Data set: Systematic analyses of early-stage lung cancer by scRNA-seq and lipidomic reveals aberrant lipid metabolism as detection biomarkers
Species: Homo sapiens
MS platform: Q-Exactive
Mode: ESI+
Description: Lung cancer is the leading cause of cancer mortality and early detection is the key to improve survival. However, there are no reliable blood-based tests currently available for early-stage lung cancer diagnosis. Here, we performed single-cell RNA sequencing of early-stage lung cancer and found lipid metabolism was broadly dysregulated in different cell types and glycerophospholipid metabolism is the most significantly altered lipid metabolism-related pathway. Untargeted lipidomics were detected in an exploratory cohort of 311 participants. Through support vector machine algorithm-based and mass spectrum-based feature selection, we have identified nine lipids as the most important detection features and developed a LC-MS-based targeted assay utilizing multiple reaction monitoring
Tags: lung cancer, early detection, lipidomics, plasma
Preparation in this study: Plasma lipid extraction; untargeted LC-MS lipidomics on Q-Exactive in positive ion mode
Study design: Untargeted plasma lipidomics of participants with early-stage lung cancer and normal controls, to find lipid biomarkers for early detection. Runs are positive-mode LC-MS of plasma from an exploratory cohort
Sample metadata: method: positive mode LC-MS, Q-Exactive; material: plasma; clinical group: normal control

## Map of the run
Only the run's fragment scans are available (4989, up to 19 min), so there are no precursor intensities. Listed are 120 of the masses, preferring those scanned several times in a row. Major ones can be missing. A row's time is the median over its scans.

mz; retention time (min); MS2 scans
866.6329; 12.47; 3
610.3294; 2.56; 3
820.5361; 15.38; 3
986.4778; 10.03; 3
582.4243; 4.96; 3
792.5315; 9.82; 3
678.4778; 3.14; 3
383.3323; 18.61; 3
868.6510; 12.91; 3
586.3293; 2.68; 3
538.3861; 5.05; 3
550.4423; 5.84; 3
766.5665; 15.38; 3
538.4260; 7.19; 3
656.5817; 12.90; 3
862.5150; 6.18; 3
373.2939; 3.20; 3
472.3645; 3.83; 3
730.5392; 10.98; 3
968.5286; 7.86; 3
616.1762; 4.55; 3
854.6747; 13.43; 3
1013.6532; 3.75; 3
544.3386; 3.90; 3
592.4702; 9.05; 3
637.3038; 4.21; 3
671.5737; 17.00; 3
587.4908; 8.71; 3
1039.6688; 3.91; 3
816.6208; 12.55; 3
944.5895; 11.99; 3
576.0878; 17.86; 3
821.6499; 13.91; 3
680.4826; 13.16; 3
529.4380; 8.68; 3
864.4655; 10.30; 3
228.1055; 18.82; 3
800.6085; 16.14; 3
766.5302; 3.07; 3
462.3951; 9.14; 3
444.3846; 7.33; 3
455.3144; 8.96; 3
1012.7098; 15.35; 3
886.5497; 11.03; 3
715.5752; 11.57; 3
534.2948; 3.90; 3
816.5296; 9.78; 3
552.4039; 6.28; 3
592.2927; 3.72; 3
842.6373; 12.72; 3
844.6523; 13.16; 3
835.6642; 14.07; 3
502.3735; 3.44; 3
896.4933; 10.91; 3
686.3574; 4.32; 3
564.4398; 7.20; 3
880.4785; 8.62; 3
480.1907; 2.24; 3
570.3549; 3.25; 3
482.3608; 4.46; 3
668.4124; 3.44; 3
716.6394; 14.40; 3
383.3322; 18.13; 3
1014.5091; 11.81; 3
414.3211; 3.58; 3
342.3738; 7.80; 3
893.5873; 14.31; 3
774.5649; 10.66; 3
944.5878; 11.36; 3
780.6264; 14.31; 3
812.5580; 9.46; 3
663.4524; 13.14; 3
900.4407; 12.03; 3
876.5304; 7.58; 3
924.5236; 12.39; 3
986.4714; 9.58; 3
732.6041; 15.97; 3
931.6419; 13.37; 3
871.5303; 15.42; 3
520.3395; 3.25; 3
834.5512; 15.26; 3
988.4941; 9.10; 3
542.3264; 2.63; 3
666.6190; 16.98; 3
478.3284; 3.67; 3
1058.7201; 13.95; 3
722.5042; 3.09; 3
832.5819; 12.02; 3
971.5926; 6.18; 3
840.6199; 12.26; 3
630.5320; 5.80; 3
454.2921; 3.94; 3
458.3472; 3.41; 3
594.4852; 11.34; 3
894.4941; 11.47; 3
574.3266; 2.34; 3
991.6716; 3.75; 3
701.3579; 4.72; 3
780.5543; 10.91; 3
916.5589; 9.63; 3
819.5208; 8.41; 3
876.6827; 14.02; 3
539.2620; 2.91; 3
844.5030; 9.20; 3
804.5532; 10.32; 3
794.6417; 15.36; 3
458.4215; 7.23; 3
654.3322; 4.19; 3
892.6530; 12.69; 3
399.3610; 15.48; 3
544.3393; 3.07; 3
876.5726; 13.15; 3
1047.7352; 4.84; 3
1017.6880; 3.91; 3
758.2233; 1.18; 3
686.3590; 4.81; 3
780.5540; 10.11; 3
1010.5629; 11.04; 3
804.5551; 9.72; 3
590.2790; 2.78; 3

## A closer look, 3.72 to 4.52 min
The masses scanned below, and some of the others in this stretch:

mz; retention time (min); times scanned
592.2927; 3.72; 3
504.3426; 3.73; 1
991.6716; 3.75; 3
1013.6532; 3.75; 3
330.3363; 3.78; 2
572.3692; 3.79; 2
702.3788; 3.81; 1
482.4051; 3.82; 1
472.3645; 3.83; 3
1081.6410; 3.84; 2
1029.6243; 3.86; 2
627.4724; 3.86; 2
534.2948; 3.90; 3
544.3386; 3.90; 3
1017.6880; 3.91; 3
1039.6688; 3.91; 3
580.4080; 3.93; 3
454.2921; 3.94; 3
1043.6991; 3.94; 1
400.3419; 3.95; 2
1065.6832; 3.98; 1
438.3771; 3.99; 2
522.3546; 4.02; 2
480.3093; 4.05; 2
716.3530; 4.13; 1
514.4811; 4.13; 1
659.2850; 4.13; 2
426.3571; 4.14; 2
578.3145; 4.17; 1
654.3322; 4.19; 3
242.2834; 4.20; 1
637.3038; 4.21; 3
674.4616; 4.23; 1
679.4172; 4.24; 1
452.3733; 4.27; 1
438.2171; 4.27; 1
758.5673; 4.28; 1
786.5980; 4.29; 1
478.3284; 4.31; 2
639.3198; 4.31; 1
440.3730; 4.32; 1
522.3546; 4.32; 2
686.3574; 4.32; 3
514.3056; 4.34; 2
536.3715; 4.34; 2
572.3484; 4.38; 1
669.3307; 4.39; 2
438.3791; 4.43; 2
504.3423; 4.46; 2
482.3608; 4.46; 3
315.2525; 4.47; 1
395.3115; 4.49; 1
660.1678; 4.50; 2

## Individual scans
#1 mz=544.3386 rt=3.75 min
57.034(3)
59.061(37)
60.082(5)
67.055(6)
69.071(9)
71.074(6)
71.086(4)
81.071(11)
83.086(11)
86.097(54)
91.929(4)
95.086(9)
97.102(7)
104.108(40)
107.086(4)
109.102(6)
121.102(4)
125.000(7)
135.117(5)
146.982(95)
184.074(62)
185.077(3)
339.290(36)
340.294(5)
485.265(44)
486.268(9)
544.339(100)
The ion is C26H52NNaO7P+.
Annotated peaks: 60.082 C3H10N+; 67.055 C5H7+; 69.071 C5H9+; 81.071 C6H9+; 83.086 C6H11+; 86.097 C5H12N+; 95.086 C7H11+; 97.102 C7H13+; 104.108 C5H14NO+; 107.086 C8H11+; 109.102 C8H13+; 121.102 C9H13+; 135.117 C10H15+; 146.982 C2H5NaO4P+; 485.265 C23H43NaO7P+ (loss of C3H9N); 544.339 C26H52NNaO7P+ (precursor)

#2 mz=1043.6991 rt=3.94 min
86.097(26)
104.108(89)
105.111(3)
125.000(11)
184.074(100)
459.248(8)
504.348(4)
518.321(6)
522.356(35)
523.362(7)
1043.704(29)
The ion is C52H105N2O14P2+.
Annotated peaks: 86.097 C5H12N+; 104.108 C5H14NO+; 125.000 C2H6O4P+; 1043.704 C52H105N2O14P2+ (precursor)

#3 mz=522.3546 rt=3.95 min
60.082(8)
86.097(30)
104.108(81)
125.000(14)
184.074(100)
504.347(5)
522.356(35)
LPC 18:1, C26H52NO7P, [M+H]+; lysophosphatidylcholine by its class-specific fragments. The chain is known only by its carbons and double bonds.
Annotated peaks: 60.082 C3H10N+; 86.097 C5H12N+; 104.108 C5H14NO+; 125.000 C2H6O4P+; 504.347 C26H51NO6P+ (loss of H2O); 522.356 C26H53NO7P+ (precursor)

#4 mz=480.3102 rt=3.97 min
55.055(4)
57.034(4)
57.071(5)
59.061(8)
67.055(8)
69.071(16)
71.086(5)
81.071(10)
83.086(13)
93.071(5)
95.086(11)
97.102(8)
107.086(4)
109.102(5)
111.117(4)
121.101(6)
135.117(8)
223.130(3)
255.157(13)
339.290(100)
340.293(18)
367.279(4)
[M+H]+ of LPE 18:1, C23H46NO7P (rule-based lipid annotation). The chain is known only by its carbons and double bonds.
Annotated peaks: 57.071 C4H9+; 67.055 C5H7+; 69.071 C5H9+; 71.086 C5H11+; 81.071 C6H9+; 83.086 C6H11+; 93.071 C7H9+; 95.086 C7H11+; 97.102 C7H13+; 107.086 C8H11+; 109.102 C8H13+; 121.101 C9H13+; 135.117 C10H15+; 339.290 C21H39O3+

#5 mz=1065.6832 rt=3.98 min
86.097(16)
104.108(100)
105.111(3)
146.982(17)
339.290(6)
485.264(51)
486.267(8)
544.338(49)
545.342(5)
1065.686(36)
Appears at about the same time as scan 3, and the two masses fit one molecule, C26H52NO7P, as [M+H]+ there and [2M+Na]+ here. The ion is then C52H104N2NaO14P2+.
Annotated peaks: 86.097 C5H12N+; 104.108 C5H14NO+; 1065.686 C52H104N2NaO14P2+ (precursor)

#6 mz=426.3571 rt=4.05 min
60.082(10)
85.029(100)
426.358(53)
The ion is C25H48NO4+.
Annotated peaks: 60.082 C3H10N+; 85.029 C4H5O2+; 426.358 C25H48NO4+ (precursor)

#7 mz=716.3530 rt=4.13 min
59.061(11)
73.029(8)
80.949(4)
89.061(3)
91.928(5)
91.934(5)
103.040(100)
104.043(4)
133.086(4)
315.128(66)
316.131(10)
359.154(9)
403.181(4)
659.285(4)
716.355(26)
C39H45F3N7O3+ fits the precursor's mass; [M+H]+ of C39H44F3N7O3. Structure not assigned.
Annotated peaks: 59.061 C2H7N2+; 73.029 C3H5O2+; 103.040 C4H7O3+; 716.355 C39H45F3N7O3+ (precursor)

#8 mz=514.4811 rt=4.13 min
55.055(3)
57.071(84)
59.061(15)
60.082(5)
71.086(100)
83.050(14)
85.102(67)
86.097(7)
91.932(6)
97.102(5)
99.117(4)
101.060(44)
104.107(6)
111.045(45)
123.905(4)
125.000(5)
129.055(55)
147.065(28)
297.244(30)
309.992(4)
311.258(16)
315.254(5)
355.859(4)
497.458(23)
C31H64NO4+; most likely C31H60O4 as [M+NH4]+. No structure assigned.
Annotated peaks: 57.071 C4H9+; 71.086 C5H11+; 83.050 C5H7O+; 85.102 C6H13+; 97.102 C7H13+; 99.117 C7H15+; 101.060 C5H9O2+; 111.045 C6H7O2+; 129.055 C6H9O3+; 147.065 C6H11O4+; 315.254 C18H35O4+; 497.458 C31H61O4+ (loss of NH3)
Candidates for C31H60O4 [M+NH4]+, with the chance of each: 1-O-dodecyl 6-O-tridecyl hexanedioate, CCCCCCCCCCCCCOC(=O)CCCCC(=O)OCCCCCCCCCCCC: 0.11; CC(C)CCCCCCCCCCOC(=O)CCCCC(=O)OCCCCCCCCCC(C)C (in silico): 0.04; none of these: 0.85

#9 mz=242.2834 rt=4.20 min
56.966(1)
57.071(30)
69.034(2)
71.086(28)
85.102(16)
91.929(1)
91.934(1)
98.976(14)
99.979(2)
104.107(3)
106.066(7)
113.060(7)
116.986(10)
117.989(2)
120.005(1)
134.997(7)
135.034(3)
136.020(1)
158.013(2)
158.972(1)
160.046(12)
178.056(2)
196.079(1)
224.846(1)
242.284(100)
The ion is C16H36N+.
Annotated peaks: 57.071 C4H9+; 71.086 C5H11+; 85.102 C6H13+; 242.284 C16H36N+ (precursor)

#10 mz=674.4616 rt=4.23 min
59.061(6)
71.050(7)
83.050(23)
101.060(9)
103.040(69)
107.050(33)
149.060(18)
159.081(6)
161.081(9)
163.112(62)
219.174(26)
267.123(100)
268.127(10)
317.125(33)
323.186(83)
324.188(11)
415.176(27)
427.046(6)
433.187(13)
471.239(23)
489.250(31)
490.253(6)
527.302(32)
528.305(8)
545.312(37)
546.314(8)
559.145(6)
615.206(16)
C39H64NO8+; most likely C39H60O8 as [M+NH4]+. No structure assigned.
Annotated peaks: 71.050 C4H7O+; 83.050 C5H7O+; 101.060 C5H9O2+; 103.040 C4H7O3+; 107.050 C7H7O+; 149.060 C9H9O2+; 159.081 C11H11O+; 161.081 C7H13O4+; 163.112 C11H15O+; 219.174 C15H23O+; 267.123 C14H19O5+; 317.125 C14H21O8+; 323.186 C18H27O5+; 433.187 C23H29O8+; 489.250 C27H37O8+; 545.312 C31H45O8+
Candidates for C39H60O8 [M+NH4]+, with the chance of each: CC(C)(C)c1cc(CCC(=O)OCC(CO)(CO)COC(=O)CCc2cc(C(C)(C)C)c(O)c(C(C)(C)C)c2)cc(C(C)(C)C)c1O: 0.48; none of these: 0.52

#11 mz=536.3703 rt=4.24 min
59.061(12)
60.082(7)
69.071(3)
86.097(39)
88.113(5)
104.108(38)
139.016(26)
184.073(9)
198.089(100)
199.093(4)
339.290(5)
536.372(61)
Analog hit: LPC 18:1 | [M]+ | delta +14.0157 | +CH2. (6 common, 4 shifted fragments) That gives C27H55NO7P+. Probably one more CH2 (methylated form or homolog); the site is not known. The scaffold is a hypothesis.
Annotated peaks: 60.082 C3H10N+; 69.071 C5H9+; 86.097 C5H12N+; 104.108 C5H14NO+; 139.016 C3H8O4P+; 198.089 C6H17NO4P+; 339.290 C21H39O3+; 536.372 C27H55NO7P+ (precursor)

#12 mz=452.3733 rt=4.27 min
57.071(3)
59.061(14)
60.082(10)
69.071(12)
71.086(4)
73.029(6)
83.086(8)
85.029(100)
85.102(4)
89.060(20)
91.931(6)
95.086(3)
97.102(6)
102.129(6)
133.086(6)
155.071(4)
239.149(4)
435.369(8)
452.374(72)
The ion is C27H50NO4+. Class: Fatty Acyls.
Annotated peaks: 60.082 C3H10N+; 69.071 C5H9+; 73.029 C3H5O2+; 83.086 C6H11+; 85.029 C4H5O2+; 97.102 C7H13+; 102.129 C6H16N+; 452.374 C27H50NO4+ (precursor)

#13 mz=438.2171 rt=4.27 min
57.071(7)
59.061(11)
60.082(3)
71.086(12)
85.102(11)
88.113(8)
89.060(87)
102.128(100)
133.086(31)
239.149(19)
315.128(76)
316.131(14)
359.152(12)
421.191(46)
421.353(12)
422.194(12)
The ion is C21H38Cl2NO4+. Class: Benzene and substituted derivatives.
Annotated peaks: 57.071 C4H9+; 71.086 C5H11+; 85.102 C6H13+; 359.152 C19H29Cl2O2+; 421.191 C21H35Cl2O4+ (loss of NH3)

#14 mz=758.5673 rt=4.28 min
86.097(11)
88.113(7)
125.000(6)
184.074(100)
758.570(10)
Level 3: PC 34:2 | C42H80NO8P | [M+H]+.
Annotated peaks: 86.097 C5H12N+; 88.113 C5H14N+; 125.000 C2H6O4P+; 758.570 C42H81NO8P+ (precursor)

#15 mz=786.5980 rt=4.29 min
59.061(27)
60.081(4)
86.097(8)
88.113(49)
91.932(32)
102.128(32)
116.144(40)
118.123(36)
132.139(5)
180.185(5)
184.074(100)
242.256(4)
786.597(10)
Lipid: PC 36:2 (C44H84NO8P, [M+H]+).
Annotated peaks: 86.097 C5H12N+; 88.113 C5H14N+; 102.128 C6H16N+; 116.144 C7H18N+; 118.123 C6H16NO+; 132.139 C7H18NO+; 786.597 C44H85NO8P+ (precursor)

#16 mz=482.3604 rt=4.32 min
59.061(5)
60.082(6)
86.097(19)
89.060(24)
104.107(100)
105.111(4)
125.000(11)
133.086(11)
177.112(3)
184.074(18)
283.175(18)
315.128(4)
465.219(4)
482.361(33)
C24H52NO6P, [M+H]+: LPC O-16:0 or an isomer (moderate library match). The spectrum gives chain length, not branching or attachment site.
Annotated peaks: 60.082 C3H10N+; 86.097 C5H12N+; 104.107 C5H14NO+; 125.000 C2H6O4P+; 482.361 C24H53NO6P+ (precursor)

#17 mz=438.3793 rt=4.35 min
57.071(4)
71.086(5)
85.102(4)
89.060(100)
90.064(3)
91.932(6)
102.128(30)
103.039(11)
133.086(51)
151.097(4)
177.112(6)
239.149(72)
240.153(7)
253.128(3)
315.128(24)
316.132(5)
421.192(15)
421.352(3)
The ion is C23H52NO6+. Class: Organooxygen compounds.
Annotated peaks: 71.086 C5H11+; 85.102 C6H13+; 103.039 C4H7O3+; 239.149 C10H23O6+

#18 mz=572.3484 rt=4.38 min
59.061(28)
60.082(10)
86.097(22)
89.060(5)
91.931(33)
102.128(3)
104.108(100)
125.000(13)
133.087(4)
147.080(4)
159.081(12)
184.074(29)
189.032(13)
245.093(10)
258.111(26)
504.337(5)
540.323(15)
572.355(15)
A weak lead: LPC O-20:2, C28H56NO6P, [M+K]+.
Annotated peaks: 60.082 C3H10N+; 86.097 C5H12N+; 104.108 C5H14NO+; 159.081 C11H11O+; 540.323 C27H52KNO5P+ (loss of CH4O); 572.355 C28H56KNO6P+ (precursor)

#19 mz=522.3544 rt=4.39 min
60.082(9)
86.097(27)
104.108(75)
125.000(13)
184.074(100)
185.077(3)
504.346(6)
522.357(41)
LPC 18:1, C26H52NO7P, [M+H]+; lysophosphatidylcholine by its class-specific fragments.
Annotated peaks: 60.082 C3H10N+; 86.097 C5H12N+; 104.108 C5H14NO+; 125.000 C2H6O4P+; 504.346 C26H51NO6P+ (loss of H2O); 522.357 C26H53NO7P+ (precursor)

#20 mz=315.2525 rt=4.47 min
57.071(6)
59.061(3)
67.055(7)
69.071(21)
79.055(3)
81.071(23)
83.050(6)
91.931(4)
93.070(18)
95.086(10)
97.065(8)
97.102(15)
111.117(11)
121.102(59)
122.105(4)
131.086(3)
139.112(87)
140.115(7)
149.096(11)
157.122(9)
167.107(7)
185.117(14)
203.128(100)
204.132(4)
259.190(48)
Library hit: Dibutyl sebacate; C18H34O4; [M+H]+; CCCCOC(=O)CCCCCCCCC(=O)OCCCC.
Annotated peaks: 57.071 C4H9+ (piece *CCCC); 67.055 C5H7+; 69.071 C5H9+; 79.055 C6H7+; 81.071 C6H9+; 83.050 C5H7O+; 93.070 C7H9+; 95.086 C7H11+; 97.065 C6H9O+; 97.102 C7H13+; 111.117 C8H15+; 121.102 C9H13+; 131.086 C10H11+; 139.112 C9H15O+; 149.096 C10H13O+; 157.122 C9H17O2+ (piece *CCCCC(=O)OCCCC); 167.107 C10H15O2+; 185.117 C10H17O3+; 203.128 C10H19O4+; 259.190 C14H27O4+ (piece *OC(=O)CCCCCCCCC(=O)OCCCC)

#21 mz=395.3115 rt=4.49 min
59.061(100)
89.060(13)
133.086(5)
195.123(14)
The ion is C19H43N2O6+. Another ion of the same compound would help confirm this.
Annotated peaks: 59.061 C2H7N2+; 89.060 C4H9O2+; 133.086 C6H13O3+; 195.123 C8H19O5+

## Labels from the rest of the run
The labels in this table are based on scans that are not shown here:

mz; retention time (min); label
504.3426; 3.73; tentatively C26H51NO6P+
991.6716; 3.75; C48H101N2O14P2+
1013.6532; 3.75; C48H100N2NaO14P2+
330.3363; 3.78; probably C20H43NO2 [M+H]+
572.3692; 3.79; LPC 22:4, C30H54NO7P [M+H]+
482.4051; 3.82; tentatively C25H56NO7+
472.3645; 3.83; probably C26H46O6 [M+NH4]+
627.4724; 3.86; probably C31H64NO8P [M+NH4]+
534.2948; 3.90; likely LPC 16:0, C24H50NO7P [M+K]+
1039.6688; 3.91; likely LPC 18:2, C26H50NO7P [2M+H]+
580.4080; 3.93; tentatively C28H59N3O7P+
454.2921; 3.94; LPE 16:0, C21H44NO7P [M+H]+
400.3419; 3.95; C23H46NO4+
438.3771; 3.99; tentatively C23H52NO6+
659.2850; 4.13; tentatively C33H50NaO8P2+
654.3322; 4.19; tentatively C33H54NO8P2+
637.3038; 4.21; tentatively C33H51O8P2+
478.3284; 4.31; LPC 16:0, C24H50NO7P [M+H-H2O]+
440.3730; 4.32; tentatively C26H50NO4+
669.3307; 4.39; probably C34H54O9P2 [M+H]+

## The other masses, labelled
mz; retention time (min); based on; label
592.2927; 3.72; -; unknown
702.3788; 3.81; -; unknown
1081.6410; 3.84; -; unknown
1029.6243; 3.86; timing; probably [2M+K]+ of the molecule that gives 534.2948 (likely LPC 16:0)
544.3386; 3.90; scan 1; C26H52NNaO7P+
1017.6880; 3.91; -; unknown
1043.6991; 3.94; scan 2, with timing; probably [2M+H]+ of the molecule that gives 522.3546 (LPC 18:1)
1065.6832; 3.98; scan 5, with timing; probably [2M+Na]+ of the molecule that gives 522.3546 (LPC 18:1)
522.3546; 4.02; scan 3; LPC 18:1, C26H52NO7P [M+H]+
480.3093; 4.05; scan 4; LPE 18:1, C23H46NO7P [M+H]+
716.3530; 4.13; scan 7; probably C39H44F3N7O3 [M+H]+
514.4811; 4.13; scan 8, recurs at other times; probably C31H60O4 [M+NH4]+ (perhaps background, or a peak's tail)
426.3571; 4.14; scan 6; C25H48NO4+
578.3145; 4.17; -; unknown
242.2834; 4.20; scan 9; C16H36N+
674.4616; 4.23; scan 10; probably C39H60O8 [M+NH4]+
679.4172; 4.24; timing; probably [M+Na]+ of the molecule that gives 674.4616 (C39H60O8)
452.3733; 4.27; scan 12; C27H50NO4+
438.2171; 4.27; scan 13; C21H38Cl2NO4+
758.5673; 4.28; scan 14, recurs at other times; PC 34:2, C42H80NO8P [M+H]+ (perhaps background, or a peak's tail)
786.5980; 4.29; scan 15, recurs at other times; PC 36:2, C44H84NO8P [M+H]+ (perhaps background, or a peak's tail)
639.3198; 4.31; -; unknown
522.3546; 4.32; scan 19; LPC 18:1, C26H52NO7P [M+H]+
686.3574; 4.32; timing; probably [M+NH4]+ of the molecule that gives 669.3307 (C34H54O9P2)
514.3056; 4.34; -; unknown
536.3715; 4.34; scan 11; C27H55NO7P+
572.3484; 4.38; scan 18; tentatively LPC O-20:2, C28H56NO6P [M+K]+
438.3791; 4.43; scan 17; C23H52NO6+
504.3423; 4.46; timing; probably [M+Na]+ of the molecule that gives 482.3608 (tentatively LPC O-16:0 or an isomer)
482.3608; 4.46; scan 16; tentatively LPC O-16:0 or an isomer, C24H52NO6P [M+H]+
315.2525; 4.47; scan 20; putatively Dibutyl sebacate, C18H34O4 [M+H]+, usually a lab contaminant
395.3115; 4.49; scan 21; probably C19H43N2O6+
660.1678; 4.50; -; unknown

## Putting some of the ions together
- At 3.90 min, 2 masses probably come from one molecule, likely LPC 16:0 (C24H50NO7P): 534.2948 [M+K]+ and 1029.6243 [2M+K]+.
- At 4.02 min, 3 masses probably come from one molecule, LPC 18:1 (C26H52NO7P): 522.3546 [M+H]+, 1043.6991 [2M+H]+ and 1065.6832 [2M+Na]+.
- At 4.23 min, 2 masses probably come from one molecule, C39H60O8: 674.4616 [M+NH4]+ and 679.4172 [M+Na]+.
- At 4.39 min, 2 masses probably come from one molecule, C34H54O9P2: 669.3307 [M+H]+ and 686.3574 [M+NH4]+.
- At 4.46 min, 2 masses probably come from one molecule, tentatively LPC O-16:0 or an isomer (C24H52NO6P): 482.3608 [M+H]+ and 504.3423 [M+Na]+.